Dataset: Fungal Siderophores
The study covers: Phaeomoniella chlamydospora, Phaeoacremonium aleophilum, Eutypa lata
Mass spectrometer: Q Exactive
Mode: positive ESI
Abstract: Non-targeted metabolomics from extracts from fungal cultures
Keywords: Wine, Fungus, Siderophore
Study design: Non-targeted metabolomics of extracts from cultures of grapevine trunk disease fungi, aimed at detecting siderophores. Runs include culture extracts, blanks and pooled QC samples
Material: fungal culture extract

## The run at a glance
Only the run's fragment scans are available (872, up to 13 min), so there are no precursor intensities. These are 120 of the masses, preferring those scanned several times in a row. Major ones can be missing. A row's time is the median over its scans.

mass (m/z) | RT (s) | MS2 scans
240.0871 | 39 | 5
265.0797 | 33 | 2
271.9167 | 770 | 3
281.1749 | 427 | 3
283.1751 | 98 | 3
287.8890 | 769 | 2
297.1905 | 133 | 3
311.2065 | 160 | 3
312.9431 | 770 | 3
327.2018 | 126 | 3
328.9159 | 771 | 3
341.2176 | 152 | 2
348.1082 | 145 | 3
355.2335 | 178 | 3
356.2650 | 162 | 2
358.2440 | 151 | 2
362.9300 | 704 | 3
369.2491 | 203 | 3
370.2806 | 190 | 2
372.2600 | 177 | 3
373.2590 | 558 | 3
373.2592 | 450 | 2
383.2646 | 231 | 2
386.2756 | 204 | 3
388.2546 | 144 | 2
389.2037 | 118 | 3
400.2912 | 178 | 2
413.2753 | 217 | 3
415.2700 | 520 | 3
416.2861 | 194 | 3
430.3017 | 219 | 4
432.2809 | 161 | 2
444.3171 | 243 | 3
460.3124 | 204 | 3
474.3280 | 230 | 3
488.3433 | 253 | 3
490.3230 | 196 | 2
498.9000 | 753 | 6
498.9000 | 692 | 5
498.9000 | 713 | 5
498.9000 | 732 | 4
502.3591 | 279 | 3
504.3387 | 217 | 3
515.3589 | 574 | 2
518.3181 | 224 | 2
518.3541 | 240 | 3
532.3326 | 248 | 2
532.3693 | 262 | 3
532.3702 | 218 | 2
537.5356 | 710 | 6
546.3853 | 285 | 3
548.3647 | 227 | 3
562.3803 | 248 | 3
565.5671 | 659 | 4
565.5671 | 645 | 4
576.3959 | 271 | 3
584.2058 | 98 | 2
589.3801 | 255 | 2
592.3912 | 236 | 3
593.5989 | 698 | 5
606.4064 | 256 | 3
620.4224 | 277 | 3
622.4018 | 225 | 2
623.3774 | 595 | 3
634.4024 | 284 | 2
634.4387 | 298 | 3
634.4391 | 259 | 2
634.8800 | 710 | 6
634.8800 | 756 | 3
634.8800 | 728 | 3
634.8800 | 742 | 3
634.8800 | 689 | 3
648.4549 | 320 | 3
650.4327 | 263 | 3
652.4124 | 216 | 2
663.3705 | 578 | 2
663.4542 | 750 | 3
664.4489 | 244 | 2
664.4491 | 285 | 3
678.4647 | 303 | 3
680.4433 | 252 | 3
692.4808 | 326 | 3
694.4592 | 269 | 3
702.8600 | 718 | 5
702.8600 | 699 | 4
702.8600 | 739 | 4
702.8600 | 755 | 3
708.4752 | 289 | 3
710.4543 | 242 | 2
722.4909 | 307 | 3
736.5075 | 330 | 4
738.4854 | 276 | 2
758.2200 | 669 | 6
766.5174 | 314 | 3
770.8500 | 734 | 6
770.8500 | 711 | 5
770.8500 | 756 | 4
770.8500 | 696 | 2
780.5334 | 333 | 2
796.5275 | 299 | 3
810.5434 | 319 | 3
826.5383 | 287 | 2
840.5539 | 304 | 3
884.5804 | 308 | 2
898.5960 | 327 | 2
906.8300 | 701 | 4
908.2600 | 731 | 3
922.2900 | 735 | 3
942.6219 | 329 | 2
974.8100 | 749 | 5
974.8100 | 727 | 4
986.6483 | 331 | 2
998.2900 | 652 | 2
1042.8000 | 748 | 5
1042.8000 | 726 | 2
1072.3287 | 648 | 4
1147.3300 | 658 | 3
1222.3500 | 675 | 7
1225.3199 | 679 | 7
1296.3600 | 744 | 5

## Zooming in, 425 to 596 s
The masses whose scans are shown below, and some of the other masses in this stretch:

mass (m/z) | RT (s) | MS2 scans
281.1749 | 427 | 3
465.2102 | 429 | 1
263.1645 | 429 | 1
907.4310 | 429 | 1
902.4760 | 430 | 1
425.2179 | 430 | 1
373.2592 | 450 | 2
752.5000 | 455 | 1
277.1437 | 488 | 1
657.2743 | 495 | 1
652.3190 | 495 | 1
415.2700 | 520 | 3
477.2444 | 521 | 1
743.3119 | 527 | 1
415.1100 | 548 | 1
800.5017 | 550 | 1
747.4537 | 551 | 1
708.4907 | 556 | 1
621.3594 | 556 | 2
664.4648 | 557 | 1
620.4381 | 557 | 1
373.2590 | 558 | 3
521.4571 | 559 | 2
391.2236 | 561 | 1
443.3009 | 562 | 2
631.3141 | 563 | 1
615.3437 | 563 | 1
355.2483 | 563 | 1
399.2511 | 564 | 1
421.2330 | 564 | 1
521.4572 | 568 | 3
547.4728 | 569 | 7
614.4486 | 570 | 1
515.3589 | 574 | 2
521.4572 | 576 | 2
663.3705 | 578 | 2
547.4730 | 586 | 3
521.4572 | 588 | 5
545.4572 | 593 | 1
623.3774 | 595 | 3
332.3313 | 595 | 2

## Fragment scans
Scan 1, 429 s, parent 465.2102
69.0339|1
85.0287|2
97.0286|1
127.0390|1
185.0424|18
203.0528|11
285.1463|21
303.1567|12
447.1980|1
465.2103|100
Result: C22H34NaO9+; most likely C22H34O9 as [M+Na]+. No structure assigned.
Assigned peaks: 69.0339: C4H5O+ | 85.0287: C4H5O2+ | 185.0424: C6H10NaO5+ | 203.0528: C6H12NaO6+ | 285.1463: C16H22NaO3+ loss of C6H12O6 | 303.1567: C16H24NaO4+ loss of C6H10O5 | 465.2103: precursor

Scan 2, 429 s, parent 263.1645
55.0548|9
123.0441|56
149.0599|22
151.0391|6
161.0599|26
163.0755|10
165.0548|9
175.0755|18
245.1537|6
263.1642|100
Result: Composition C16H23O3+; not identified further.
Assigned peaks: 55.0548: C4H7+ | 123.0441: C7H7O2+ loss of C9H16O | 149.0599: C9H9O2+ loss of C7H14O | 151.0391: C8H7O3+ loss of C8H16 | 161.0599: C10H9O2+ loss of C6H14O | 163.0755: C10H11O2+ loss of C6H12O | 165.0548: C9H9O3+ loss of C7H14 | 175.0755: C11H11O2+ loss of C5H12O | 245.1537: C16H21O2+ loss of H2O | 263.1642: precursor

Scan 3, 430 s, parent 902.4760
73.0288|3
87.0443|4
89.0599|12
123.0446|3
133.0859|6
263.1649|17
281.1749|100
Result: Ion formula probably C44H72NO18+. Another ion of the same compound would help confirm this.
Assigned peaks: 87.0443: C4H7O2+ | 89.0599: C4H9O2+ | 263.1649: C16H23O3+ | 281.1749: C16H25O4+

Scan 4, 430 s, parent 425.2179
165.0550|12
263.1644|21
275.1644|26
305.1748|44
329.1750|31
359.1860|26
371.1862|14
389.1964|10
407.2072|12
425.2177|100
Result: Composition C22H33O8+; not identified further.
Assigned peaks: 165.0550: C9H9O3+ | 263.1644: C16H23O3+ loss of C6H10O5 | 275.1644: C17H23O3+ loss of C5H10O5 | 305.1748: C18H25O4+ loss of C4H8O4 | 329.1750: C20H25O4+ | 359.1860: C21H27O5+ | 371.1862: C22H27O5+ loss of 3 H2O | 389.1964: C22H29O6+ loss of 2 H2O | 407.2072: C22H31O7+ loss of H2O | 425.2177: precursor

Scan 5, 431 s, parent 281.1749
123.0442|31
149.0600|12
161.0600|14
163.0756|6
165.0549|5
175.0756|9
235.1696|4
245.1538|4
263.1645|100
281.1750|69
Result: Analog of 2-hydroxy-6-nonylbenzoic acid (CCCCCCCCCc1cccc(O)c1C(=O)O); mass difference +15.9949, +O. Likely C16H24O4, observed as [M+H]+. Suggests an extra oxygen (hydroxylated or oxidized form).
Assigned peaks: 123.0442: C7H7O2+ loss of C9H18O2 | 149.0600: C9H9O2+ loss of C7H16O2 | 163.0756: C10H11O2+ loss of C6H14O2 | 165.0549: C9H9O3+ loss of C7H16O | 235.1696: C15H23O2+ loss of CH2O2 | 245.1538: C16H21O2+ loss of 2 H2O | 263.1645: C16H23O3+ loss of H2O | 281.1750: precursor

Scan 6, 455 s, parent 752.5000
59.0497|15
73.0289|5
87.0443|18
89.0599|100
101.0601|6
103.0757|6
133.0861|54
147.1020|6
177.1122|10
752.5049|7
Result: C34H74NO16+; most likely C34H70O16 as [M+NH4]+. No structure assigned. Class: Organooxygen compounds.
Assigned peaks: 59.0497: C3H7O+ | 73.0289: C3H5O2+ | 87.0443: C4H7O2+ | 89.0599: C4H9O2+ | 101.0601: C5H9O2+ | 103.0757: C5H11O2+ | 147.1020: C7H15O3+ | 752.5049: precursor

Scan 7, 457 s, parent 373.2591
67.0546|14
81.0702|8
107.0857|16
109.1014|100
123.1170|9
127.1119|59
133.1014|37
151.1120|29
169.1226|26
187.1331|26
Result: Composition C20H37O6+; not identified further.
Assigned peaks: 67.0546: C5H7+ | 81.0702: C6H9+ | 107.0857: C8H11+ | 109.1014: C8H13+ | 123.1170: C9H15+ | 127.1119: C8H15O+ | 151.1120: C10H15O+ | 169.1226: C10H17O2+ | 187.1331: C10H19O3+ loss of C10H18O3
Chance of each structure: verbalactone, CCCCCC1CC(O)CC(=O)OC(CCCCC)CC(O)CC(=O)O1 as [M+H]+, p=0.09 | 4-Hydroxy-10-methyl-2-oxecanone, CC1CCCCCC(O)CC(=O)O1 as [2M+H]+, p=0.04 | 4-hydroxy-6-(3-methylbutyl)oxan-2-one, CC(C)CCC1CC(O)CC(=O)O1 as [2M+H]+, p=0.04 | 4-hydroxy-6-pentyloxan-2-one, CCCCCC1CC(O)CC(=O)O1 as [2M+H]+, p=0.03 | none of these, p=0.80

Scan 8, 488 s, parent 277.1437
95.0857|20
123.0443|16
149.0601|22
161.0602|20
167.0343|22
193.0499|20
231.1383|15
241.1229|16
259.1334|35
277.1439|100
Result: Level 3: related to the [M+H-H2O]+ ion of 6,8-dihydroxy-3-(10-hydroxyundecyl)-3,4-dihydroisochromen-1-one, CC(O)CCCCCCCCCC1Cc2cc(O)cc(O)c2C(=O)O1, with -C4H8 (-56.0626 Da). That gives C16H21O4+. The scaffold is a hypothesis.
Assigned peaks: 95.0857: C7H11+ loss of C9H10O4 | 123.0443: C7H7O2+ loss of C9H14O2 | 149.0601: C9H9O2+ loss of C7H12O2 | 161.0602: C10H9O2+ loss of C6H12O2 | 167.0343: C8H7O4+ loss of C8H14 | 193.0499: C10H9O4+ loss of C6H12 | 231.1383: C15H19O2+ loss of CH2O2 | 241.1229: C16H17O2+ loss of 2 H2O | 259.1334: C16H19O3+ loss of H2O | 277.1439: precursor

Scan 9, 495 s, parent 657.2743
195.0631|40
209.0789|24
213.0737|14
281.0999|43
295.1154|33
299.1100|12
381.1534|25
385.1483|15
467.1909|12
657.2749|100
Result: C29H46NaO15+; most likely C29H46O15 as [M+Na]+. No structure assigned. Class: Carboxylic acids and derivatives.
Assigned peaks: 195.0631: C8H12NaO4+ | 209.0789: C9H14NaO4+ | 213.0737: C8H14NaO5+ | 281.0999: C12H18NaO6+ | 295.1154: C13H20NaO6+ | 299.1100: C12H20NaO7+ | 381.1534: C17H26NaO8+ | 385.1483: C16H26NaO9+ | 657.2749: precursor
Chance of each structure for C29H46O15 [M+Na]+: COC(=O)CC(C)OC(=O)CC(C)OC(=O)CC(C)OC(=O)CC(C)OC(=O)CC(C)OC(=O)CC(C)OC(=O)CC(C)O (in silico), p=0.18 | none of these, p=0.82

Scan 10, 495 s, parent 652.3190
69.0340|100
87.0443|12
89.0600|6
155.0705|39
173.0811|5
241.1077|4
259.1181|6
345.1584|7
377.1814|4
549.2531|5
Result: Comes out with scan 9, and the two masses fit one molecule, C29H46O15, as [M+Na]+ there and [M+NH4]+ here. The ion is then C29H50NO15+.
Assigned peaks: 69.0340: C4H5O+ | 87.0443: C4H7O2+ | 89.0600: C4H9O2+ | 155.0705: C8H11O3+ | 173.0811: C8H13O4+ | 241.1077: C12H17O5+ | 259.1181: C12H19O6+
Chance of each structure for C29H46O15 [M+NH4]+: COC(=O)CC(C)OC(=O)CC(C)OC(=O)CC(C)OC(=O)CC(C)OC(=O)CC(C)OC(=O)CC(C)OC(=O)CC(C)O (in silico), p=0.17 | none of these, p=0.83

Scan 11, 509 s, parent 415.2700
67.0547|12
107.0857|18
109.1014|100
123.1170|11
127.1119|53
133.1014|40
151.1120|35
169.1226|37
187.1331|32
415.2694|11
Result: C22H39O7+; most likely C22H38O7 as [M+H]+. No structure assigned.
Assigned peaks: 67.0547: C5H7+ | 107.0857: C8H11+ | 109.1014: C8H13+ | 123.1170: C9H15+ | 127.1119: C8H15O+ | 151.1120: C10H15O+ | 169.1226: C10H17O2+ | 187.1331: C10H19O3+ | 415.2694: precursor
Chance of each structure for C22H38O7 [M+H]+: CCCCCC1CC(O)CC(=O)OC(CCCCC)CC(OC(C)=O)CC(=O)O1 (in silico), p=0.16 | none of these, p=0.84

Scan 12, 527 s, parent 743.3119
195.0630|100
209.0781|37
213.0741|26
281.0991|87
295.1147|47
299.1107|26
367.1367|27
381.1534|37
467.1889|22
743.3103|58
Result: C33H52NaO17+; most likely C33H52O17 as [M+Na]+. No structure assigned. Class: Carboxylic acids and derivatives.
Assigned peaks: 195.0630: C8H12NaO4+ | 209.0781: C9H14NaO4+ | 213.0741: C8H14NaO5+ | 299.1107: C12H20NaO7+ | 367.1367: C16H24NaO8+ | 381.1534: C17H26NaO8+ | 467.1889: C21H32NaO10+ | 743.3103: precursor
Chance of each structure for C33H52O17 [M+Na]+: COC(=O)CC(C)OC(=O)CC(C)OC(=O)CC(C)OC(=O)CC(C)OC(=O)CC(C)OC(=O)CC(C)OC(=O)CC(C)OC(=O)CC(C)O (in silico), p=0.16 | none of these, p=0.84

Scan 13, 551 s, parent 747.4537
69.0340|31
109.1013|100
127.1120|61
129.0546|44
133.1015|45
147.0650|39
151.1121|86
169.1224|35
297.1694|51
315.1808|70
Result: Composition C38H67O14+; not identified further.
Assigned peaks: 69.0340: C4H5O+ | 109.1013: C8H13+ | 127.1120: C8H15O+ | 129.0546: C6H9O3+ | 147.0650: C6H11O4+ | 151.1121: C10H15O+ | 169.1224: C10H17O2+ | 297.1694: C16H25O5+ | 315.1808: C16H27O6+

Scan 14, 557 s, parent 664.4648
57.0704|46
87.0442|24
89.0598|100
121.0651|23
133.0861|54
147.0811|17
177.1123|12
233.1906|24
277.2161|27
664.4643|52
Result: C34H66NO11+; most likely C34H62O11 as [M+NH4]+. No structure assigned.
Assigned peaks: 57.0704: C4H9+ | 87.0442: C4H7O2+ | 89.0598: C4H9O2+ | 121.0651: C8H9O+ | 147.0811: C10H11O+ | 233.1906: C16H25O+ | 277.2161: C18H29O2+ | 664.4643: precursor
Chance of each structure for C34H62O11 [M+NH4]+: Oxtoxynol-10, CC(C)(C)CC(C)(C)c1ccc(OCCOCCOCCOCCOCCOCCOCCOCCOCCOCCO)cc1, p=0.48 | CCCCCCCCc1ccc(OCCOCCOCCOCCOCCOCCOCCOCCOCCOCCO)cc1, p=0.10 | none of these, p=0.42

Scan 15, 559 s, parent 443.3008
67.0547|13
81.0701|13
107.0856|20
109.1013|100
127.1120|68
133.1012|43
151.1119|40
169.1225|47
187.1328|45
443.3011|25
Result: Ion formula probably C24H43O7+.
Assigned peaks: 67.0547: C5H7+ | 81.0701: C6H9+ | 107.0856: C8H11+ | 109.1013: C8H13+ | 127.1120: C8H15O+ | 151.1119: C10H15O+ | 169.1225: C10H17O2+ | 187.1328: C10H19O3+ | 443.3011: precursor

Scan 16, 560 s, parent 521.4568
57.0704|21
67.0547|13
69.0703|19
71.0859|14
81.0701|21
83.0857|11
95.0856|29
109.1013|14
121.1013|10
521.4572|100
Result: Composition C33H61O4+; not identified further. Class: Glycerolipids.
Assigned peaks: 57.0704: C4H9+ | 67.0547: C5H7+ | 69.0703: C5H9+ | 71.0859: C5H11+ | 81.0701: C6H9+ | 83.0857: C6H11+ | 95.0856: C7H11+ | 109.1013: C8H13+ | 121.1013: C9H13+ | 521.4572: precursor

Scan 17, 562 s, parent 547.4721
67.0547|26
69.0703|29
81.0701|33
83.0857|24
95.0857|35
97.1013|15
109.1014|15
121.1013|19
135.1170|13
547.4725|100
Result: C35H63O4+; most likely C35H64O5 as [M+H-H2O]+. No structure assigned. Class: Glycerolipids.
Assigned peaks: 67.0547: C5H7+ | 69.0703: C5H9+ | 81.0701: C6H9+ | 83.0857: C6H11+ | 95.0857: C7H11+ | 97.1013: C7H13+ | 109.1014: C8H13+ | 121.1013: C9H13+ | 135.1170: C10H15+ | 547.4725: precursor

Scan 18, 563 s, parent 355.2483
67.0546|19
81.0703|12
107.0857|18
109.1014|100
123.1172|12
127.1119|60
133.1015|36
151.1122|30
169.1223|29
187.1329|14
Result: Ion formula probably C20H35O5+.
Assigned peaks: 67.0546: C5H7+ | 81.0703: C6H9+ | 107.0857: C8H11+ | 109.1014: C8H13+ | 123.1172: C9H15+ | 127.1119: C8H15O+ | 151.1122: C10H15O+ | 169.1223: C10H17O2+ loss of C10H18O3 | 187.1329: C10H19O3+ loss of C10H16O2

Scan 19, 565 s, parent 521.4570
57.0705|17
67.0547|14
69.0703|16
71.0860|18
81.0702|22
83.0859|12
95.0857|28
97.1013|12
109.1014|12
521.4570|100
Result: Composition C33H61O4+; not identified further. Class: Glycerolipids.
Assigned peaks: 57.0705: C4H9+ | 67.0547: C5H7+ | 69.0703: C5H9+ | 71.0860: C5H11+ | 81.0702: C6H9+ | 83.0859: C6H11+ | 95.0857: C7H11+ | 97.1013: C7H13+ | 109.1014: C8H13+ | 521.4570: precursor

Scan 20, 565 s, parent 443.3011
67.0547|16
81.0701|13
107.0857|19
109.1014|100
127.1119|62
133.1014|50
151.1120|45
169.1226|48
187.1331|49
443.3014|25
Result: Ion formula probably C24H43O7+.
Assigned peaks: 67.0547: C5H7+ | 81.0701: C6H9+ | 107.0857: C8H11+ | 109.1014: C8H13+ | 127.1119: C8H15O+ | 151.1120: C10H15O+ | 169.1226: C10H17O2+ | 187.1331: C10H19O3+ | 443.3014: precursor

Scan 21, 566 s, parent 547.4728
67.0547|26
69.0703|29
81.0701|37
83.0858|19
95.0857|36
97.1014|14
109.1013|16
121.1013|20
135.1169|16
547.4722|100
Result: C35H63O4+; most likely C35H64O5 as [M+H-H2O]+. No structure assigned. Class: Glycerolipids.
Assigned peaks: 67.0547: C5H7+ | 69.0703: C5H9+ | 81.0701: C6H9+ | 83.0858: C6H11+ | 95.0857: C7H11+ | 97.1014: C7H13+ | 109.1013: C8H13+ | 121.1013: C9H13+ | 135.1169: C10H15+ | 547.4722: precursor

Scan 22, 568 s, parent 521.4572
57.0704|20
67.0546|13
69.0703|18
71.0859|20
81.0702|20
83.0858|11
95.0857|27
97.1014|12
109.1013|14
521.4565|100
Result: Composition C33H61O4+; not identified further. Class: Glycerolipids.
Assigned peaks: 57.0704: C4H9+ | 67.0546: C5H7+ | 69.0703: C5H9+ | 71.0859: C5H11+ | 81.0702: C6H9+ | 83.0858: C6H11+ | 95.0857: C7H11+ | 97.1014: C7H13+ | 109.1013: C8H13+ | 521.4565: precursor

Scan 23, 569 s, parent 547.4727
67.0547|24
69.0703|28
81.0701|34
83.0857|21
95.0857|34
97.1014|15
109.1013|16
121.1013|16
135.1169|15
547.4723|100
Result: C35H63O4+; most likely C35H64O5 as [M+H-H2O]+. No structure assigned. Class: Glycerolipids.
Assigned peaks: 67.0547: C5H7+ | 69.0703: C5H9+ | 81.0701: C6H9+ | 83.0857: C6H11+ | 95.0857: C7H11+ | 97.1014: C7H13+ | 109.1013: C8H13+ | 121.1013: C9H13+ | 135.1169: C10H15+ | 547.4723: precursor

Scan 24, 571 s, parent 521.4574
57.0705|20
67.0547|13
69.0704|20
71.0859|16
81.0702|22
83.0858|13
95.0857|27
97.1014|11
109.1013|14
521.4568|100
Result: C33H61O4+; most likely C33H62O5 as [M+H-H2O]+. No structure assigned. Class: Glycerolipids.
Assigned peaks: 57.0705: C4H9+ | 67.0547: C5H7+ | 69.0704: C5H9+ | 71.0859: C5H11+ | 81.0702: C6H9+ | 83.0858: C6H11+ | 95.0857: C7H11+ | 97.1014: C7H13+ | 109.1013: C8H13+ | 521.4568: precursor

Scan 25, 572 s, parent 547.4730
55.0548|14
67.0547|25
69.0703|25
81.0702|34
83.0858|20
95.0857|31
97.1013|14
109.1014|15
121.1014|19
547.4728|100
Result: C35H63O4+; most likely C35H64O5 as [M+H-H2O]+. No structure assigned. Class: Glycerolipids.
Assigned peaks: 55.0548: C4H7+ | 67.0547: C5H7+ | 69.0703: C5H9+ | 81.0702: C6H9+ | 83.0858: C6H11+ | 95.0857: C7H11+ | 97.1013: C7H13+ | 109.1014: C8H13+ | 121.1014: C9H13+ | 547.4728: precursor

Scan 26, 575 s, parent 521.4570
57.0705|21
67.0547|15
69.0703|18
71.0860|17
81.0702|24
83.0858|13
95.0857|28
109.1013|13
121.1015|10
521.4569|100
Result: Composition C33H61O4+; not identified further. Class: Glycerolipids.
Assigned peaks: 57.0705: C4H9+ | 67.0547: C5H7+ | 69.0703: C5H9+ | 71.0860: C5H11+ | 81.0702: C6H9+ | 83.0858: C6H11+ | 95.0857: C7H11+ | 109.1013: C8H13+ | 121.1015: C9H13+ | 521.4569: precursor

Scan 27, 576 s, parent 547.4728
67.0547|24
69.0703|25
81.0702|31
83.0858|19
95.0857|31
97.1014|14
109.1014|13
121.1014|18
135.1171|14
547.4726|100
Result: C35H63O4+; most likely C35H64O5 as [M+H-H2O]+. No structure assigned. Class: Glycerolipids.
Assigned peaks: 67.0547: C5H7+ | 69.0703: C5H9+ | 81.0702: C6H9+ | 83.0858: C6H11+ | 95.0857: C7H11+ | 97.1014: C7H13+ | 109.1014: C8H13+ | 121.1014: C9H13+ | 135.1171: C10H15+ | 547.4726: precursor

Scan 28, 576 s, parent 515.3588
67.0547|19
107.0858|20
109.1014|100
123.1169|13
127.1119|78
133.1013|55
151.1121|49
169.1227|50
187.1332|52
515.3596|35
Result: Formula only (level 4): C28H50O8, [M+H]+.
Assigned peaks: 67.0547: C5H7+ | 107.0858: C8H11+ | 109.1014: C8H13+ | 123.1169: C9H15+ | 127.1119: C8H15O+ | 151.1121: C10H15O+ | 169.1227: C10H17O2+ | 187.1332: C10H19O3+ | 515.3596: precursor

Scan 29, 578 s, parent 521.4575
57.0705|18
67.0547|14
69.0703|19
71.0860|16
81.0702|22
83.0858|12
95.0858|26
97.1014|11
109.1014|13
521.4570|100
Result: Composition C33H61O4+; not identified further. Class: Glycerolipids.
Assigned peaks: 57.0705: C4H9+ | 67.0547: C5H7+ | 69.0703: C5H9+ | 71.0860: C5H11+ | 81.0702: C6H9+ | 83.0858: C6H11+ | 95.0858: C7H11+ | 97.1014: C7H13+ | 109.1014: C8H13+ | 521.4570: precursor

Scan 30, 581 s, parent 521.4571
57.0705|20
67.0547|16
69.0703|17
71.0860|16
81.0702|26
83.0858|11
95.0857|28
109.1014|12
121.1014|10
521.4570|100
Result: Composition C33H61O4+; not identified further. Class: Glycerolipids.
Assigned peaks: 57.0705: C4H9+ | 67.0547: C5H7+ | 69.0703: C5H9+ | 71.0860: C5H11+ | 81.0702: C6H9+ | 83.0858: C6H11+ | 95.0857: C7H11+ | 109.1014: C8H13+ | 121.1014: C9H13+ | 521.4570: precursor

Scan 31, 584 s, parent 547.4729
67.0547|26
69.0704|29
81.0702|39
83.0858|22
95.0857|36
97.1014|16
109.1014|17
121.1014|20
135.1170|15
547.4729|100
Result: C35H63O4+; most likely C35H64O5 as [M+H-H2O]+. No structure assigned. Class: Glycerolipids.
Assigned peaks: 67.0547: C5H7+ | 69.0704: C5H9+ | 81.0702: C6H9+ | 83.0858: C6H11+ | 95.0857: C7H11+ | 97.1014: C7H13+ | 109.1014: C8H13+ | 121.1014: C9H13+ | 135.1170: C10H15+ | 547.4729: precursor

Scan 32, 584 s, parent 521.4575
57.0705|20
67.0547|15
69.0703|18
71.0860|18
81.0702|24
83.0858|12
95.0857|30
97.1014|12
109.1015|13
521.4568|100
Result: Composition C33H61O4+; not identified further. Class: Glycerolipids.
Assigned peaks: 57.0705: C4H9+ | 67.0547: C5H7+ | 69.0703: C5H9+ | 71.0860: C5H11+ | 81.0702: C6H9+ | 83.0858: C6H11+ | 95.0857: C7H11+ | 97.1014: C7H13+ | 109.1015: C8H13+ | 521.4568: precursor

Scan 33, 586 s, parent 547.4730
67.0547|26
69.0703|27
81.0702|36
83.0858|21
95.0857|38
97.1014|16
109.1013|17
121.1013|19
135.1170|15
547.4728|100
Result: C35H63O4+; most likely C35H64O5 as [M+H-H2O]+. No structure assigned. Class: Glycerolipids.
Assigned peaks: 67.0547: C5H7+ | 69.0703: C5H9+ | 81.0702: C6H9+ | 83.0858: C6H11+ | 95.0857: C7H11+ | 97.1014: C7H13+ | 109.1013: C8H13+ | 121.1013: C9H13+ | 135.1170: C10H15+ | 547.4728: precursor

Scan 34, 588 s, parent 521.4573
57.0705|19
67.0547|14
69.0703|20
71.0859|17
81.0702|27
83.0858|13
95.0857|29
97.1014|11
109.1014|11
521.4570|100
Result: Composition C33H61O4+; not identified further. Class: Glycerolipids.
Assigned peaks: 57.0705: C4H9+ | 67.0547: C5H7+ | 69.0703: C5H9+ | 71.0859: C5H11+ | 81.0702: C6H9+ | 83.0858: C6H11+ | 95.0857: C7H11+ | 97.1014: C7H13+ | 109.1014: C8H13+ | 521.4570: precursor

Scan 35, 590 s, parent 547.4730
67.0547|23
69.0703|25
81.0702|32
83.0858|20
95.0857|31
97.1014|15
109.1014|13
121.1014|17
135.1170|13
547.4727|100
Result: C35H63O4+; most likely C35H64O5 as [M+H-H2O]+. No structure assigned. Class: Glycerolipids.
Assigned peaks: 67.0547: C5H7+ | 69.0703: C5H9+ | 81.0702: C6H9+ | 83.0858: C6H11+ | 95.0857: C7H11+ | 97.1014: C7H13+ | 109.1014: C8H13+ | 121.1014: C9H13+ | 135.1170: C10H15+ | 547.4727: precursor

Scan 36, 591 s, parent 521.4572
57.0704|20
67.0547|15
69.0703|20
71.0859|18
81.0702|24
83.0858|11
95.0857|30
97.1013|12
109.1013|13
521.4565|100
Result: Composition C33H61O4+; not identified further. Class: Glycerolipids.
Assigned peaks: 57.0704: C4H9+ | 67.0547: C5H7+ | 69.0703: C5H9+ | 71.0859: C5H11+ | 81.0702: C6H9+ | 83.0858: C6H11+ | 95.0857: C7H11+ | 97.1013: C7H13+ | 109.1013: C8H13+ | 521.4565: precursor

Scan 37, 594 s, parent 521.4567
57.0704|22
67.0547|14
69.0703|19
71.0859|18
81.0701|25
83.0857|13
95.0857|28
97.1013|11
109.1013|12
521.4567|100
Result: Composition C33H61O4+; not identified further. Class: Glycerolipids.
Assigned peaks: 57.0704: C4H9+ | 67.0547: C5H7+ | 69.0703: C5H9+ | 71.0859: C5H11+ | 81.0701: C6H9+ | 83.0857: C6H11+ | 95.0857: C7H11+ | 97.1013: C7H13+ | 109.1013: C8H13+ | 521.4567: precursor

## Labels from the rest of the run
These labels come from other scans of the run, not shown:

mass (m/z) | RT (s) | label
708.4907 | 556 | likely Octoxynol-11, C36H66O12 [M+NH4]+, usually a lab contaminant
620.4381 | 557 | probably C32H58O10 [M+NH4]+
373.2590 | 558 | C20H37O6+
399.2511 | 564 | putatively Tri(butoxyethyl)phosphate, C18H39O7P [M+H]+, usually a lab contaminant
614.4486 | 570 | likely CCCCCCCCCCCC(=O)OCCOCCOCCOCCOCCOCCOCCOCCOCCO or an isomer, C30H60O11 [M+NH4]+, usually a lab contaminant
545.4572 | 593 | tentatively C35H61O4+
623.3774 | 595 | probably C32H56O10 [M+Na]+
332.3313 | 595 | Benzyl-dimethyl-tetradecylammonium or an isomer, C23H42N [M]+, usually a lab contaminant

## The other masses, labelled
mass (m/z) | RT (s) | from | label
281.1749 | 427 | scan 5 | probably C16H24O4 [M+H]+
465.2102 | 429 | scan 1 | probably C22H34O9 [M+Na]+
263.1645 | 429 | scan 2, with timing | probably [M+H-H2O]+ of the molecule that gives 281.1749 (C16H24O4)
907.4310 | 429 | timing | probably [2M+Na]+ of the molecule that gives 465.2102 (C22H34O9)
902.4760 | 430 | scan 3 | tentatively C44H72NO18+
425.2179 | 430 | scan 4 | C22H33O8+
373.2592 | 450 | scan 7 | C20H37O6+
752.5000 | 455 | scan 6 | probably C34H70O16 [M+NH4]+
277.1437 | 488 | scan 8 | C16H21O4+
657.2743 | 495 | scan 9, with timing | probably [M+Na]+ of the molecule that gives 652.3190 (C29H46O15)
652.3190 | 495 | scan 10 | probably C29H46O15 [M+NH4]+
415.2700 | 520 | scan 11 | probably C22H38O7 [M+H]+
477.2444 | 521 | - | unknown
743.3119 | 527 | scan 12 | probably C33H52O17 [M+Na]+
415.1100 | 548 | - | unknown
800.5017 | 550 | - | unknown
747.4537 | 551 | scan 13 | C38H67O14+
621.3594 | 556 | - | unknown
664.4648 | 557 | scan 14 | probably C34H62O11 [M+NH4]+
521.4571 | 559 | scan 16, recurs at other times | C33H61O4+ (perhaps background, or a peak's tail)
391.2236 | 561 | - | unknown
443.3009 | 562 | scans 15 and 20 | tentatively C24H43O7+
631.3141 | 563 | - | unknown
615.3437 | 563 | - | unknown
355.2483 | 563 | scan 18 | tentatively C20H35O5+
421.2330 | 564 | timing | probably [M+Na]+ of the molecule that gives 399.2511 (putatively Tri(butoxyethyl)phosphate), usually a lab contaminant
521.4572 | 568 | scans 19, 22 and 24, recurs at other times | probably C33H62O5 [M+H-H2O]+ (perhaps background, or a peak's tail)
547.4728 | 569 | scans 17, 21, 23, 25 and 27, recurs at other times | probably C35H64O5 [M+H-H2O]+ (perhaps background, or a peak's tail)
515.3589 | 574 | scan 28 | probably C28H50O8 [M+H]+
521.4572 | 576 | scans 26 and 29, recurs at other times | C33H61O4+ (perhaps background, or a peak's tail)
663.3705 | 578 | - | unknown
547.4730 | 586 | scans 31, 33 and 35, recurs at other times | probably C35H64O5 [M+H-H2O]+ (perhaps background, or a peak's tail)
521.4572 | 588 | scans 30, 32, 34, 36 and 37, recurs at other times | C33H61O4+ (perhaps background, or a peak's tail)

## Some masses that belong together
- At 427 s, 2 masses probably come from one molecule, C16H24O4: 281.1749 [M+H]+ and 263.1645 [M+H-H2O]+.
- At 429 s, 2 masses probably come from one molecule, C22H34O9: 465.2102 [M+Na]+ and 907.4310 [2M+Na]+.
- At 495 s, 2 masses probably come from one molecule, C29H46O15: 652.3190 [M+NH4]+ and 657.2743 [M+Na]+.
- At 564 s, 2 masses probably come from one molecule, putatively Tri(butoxyethyl)phosphate (C18H39O7P), usually a lab contaminant: 399.2511 [M+H]+ and 421.2330 [M+Na]+.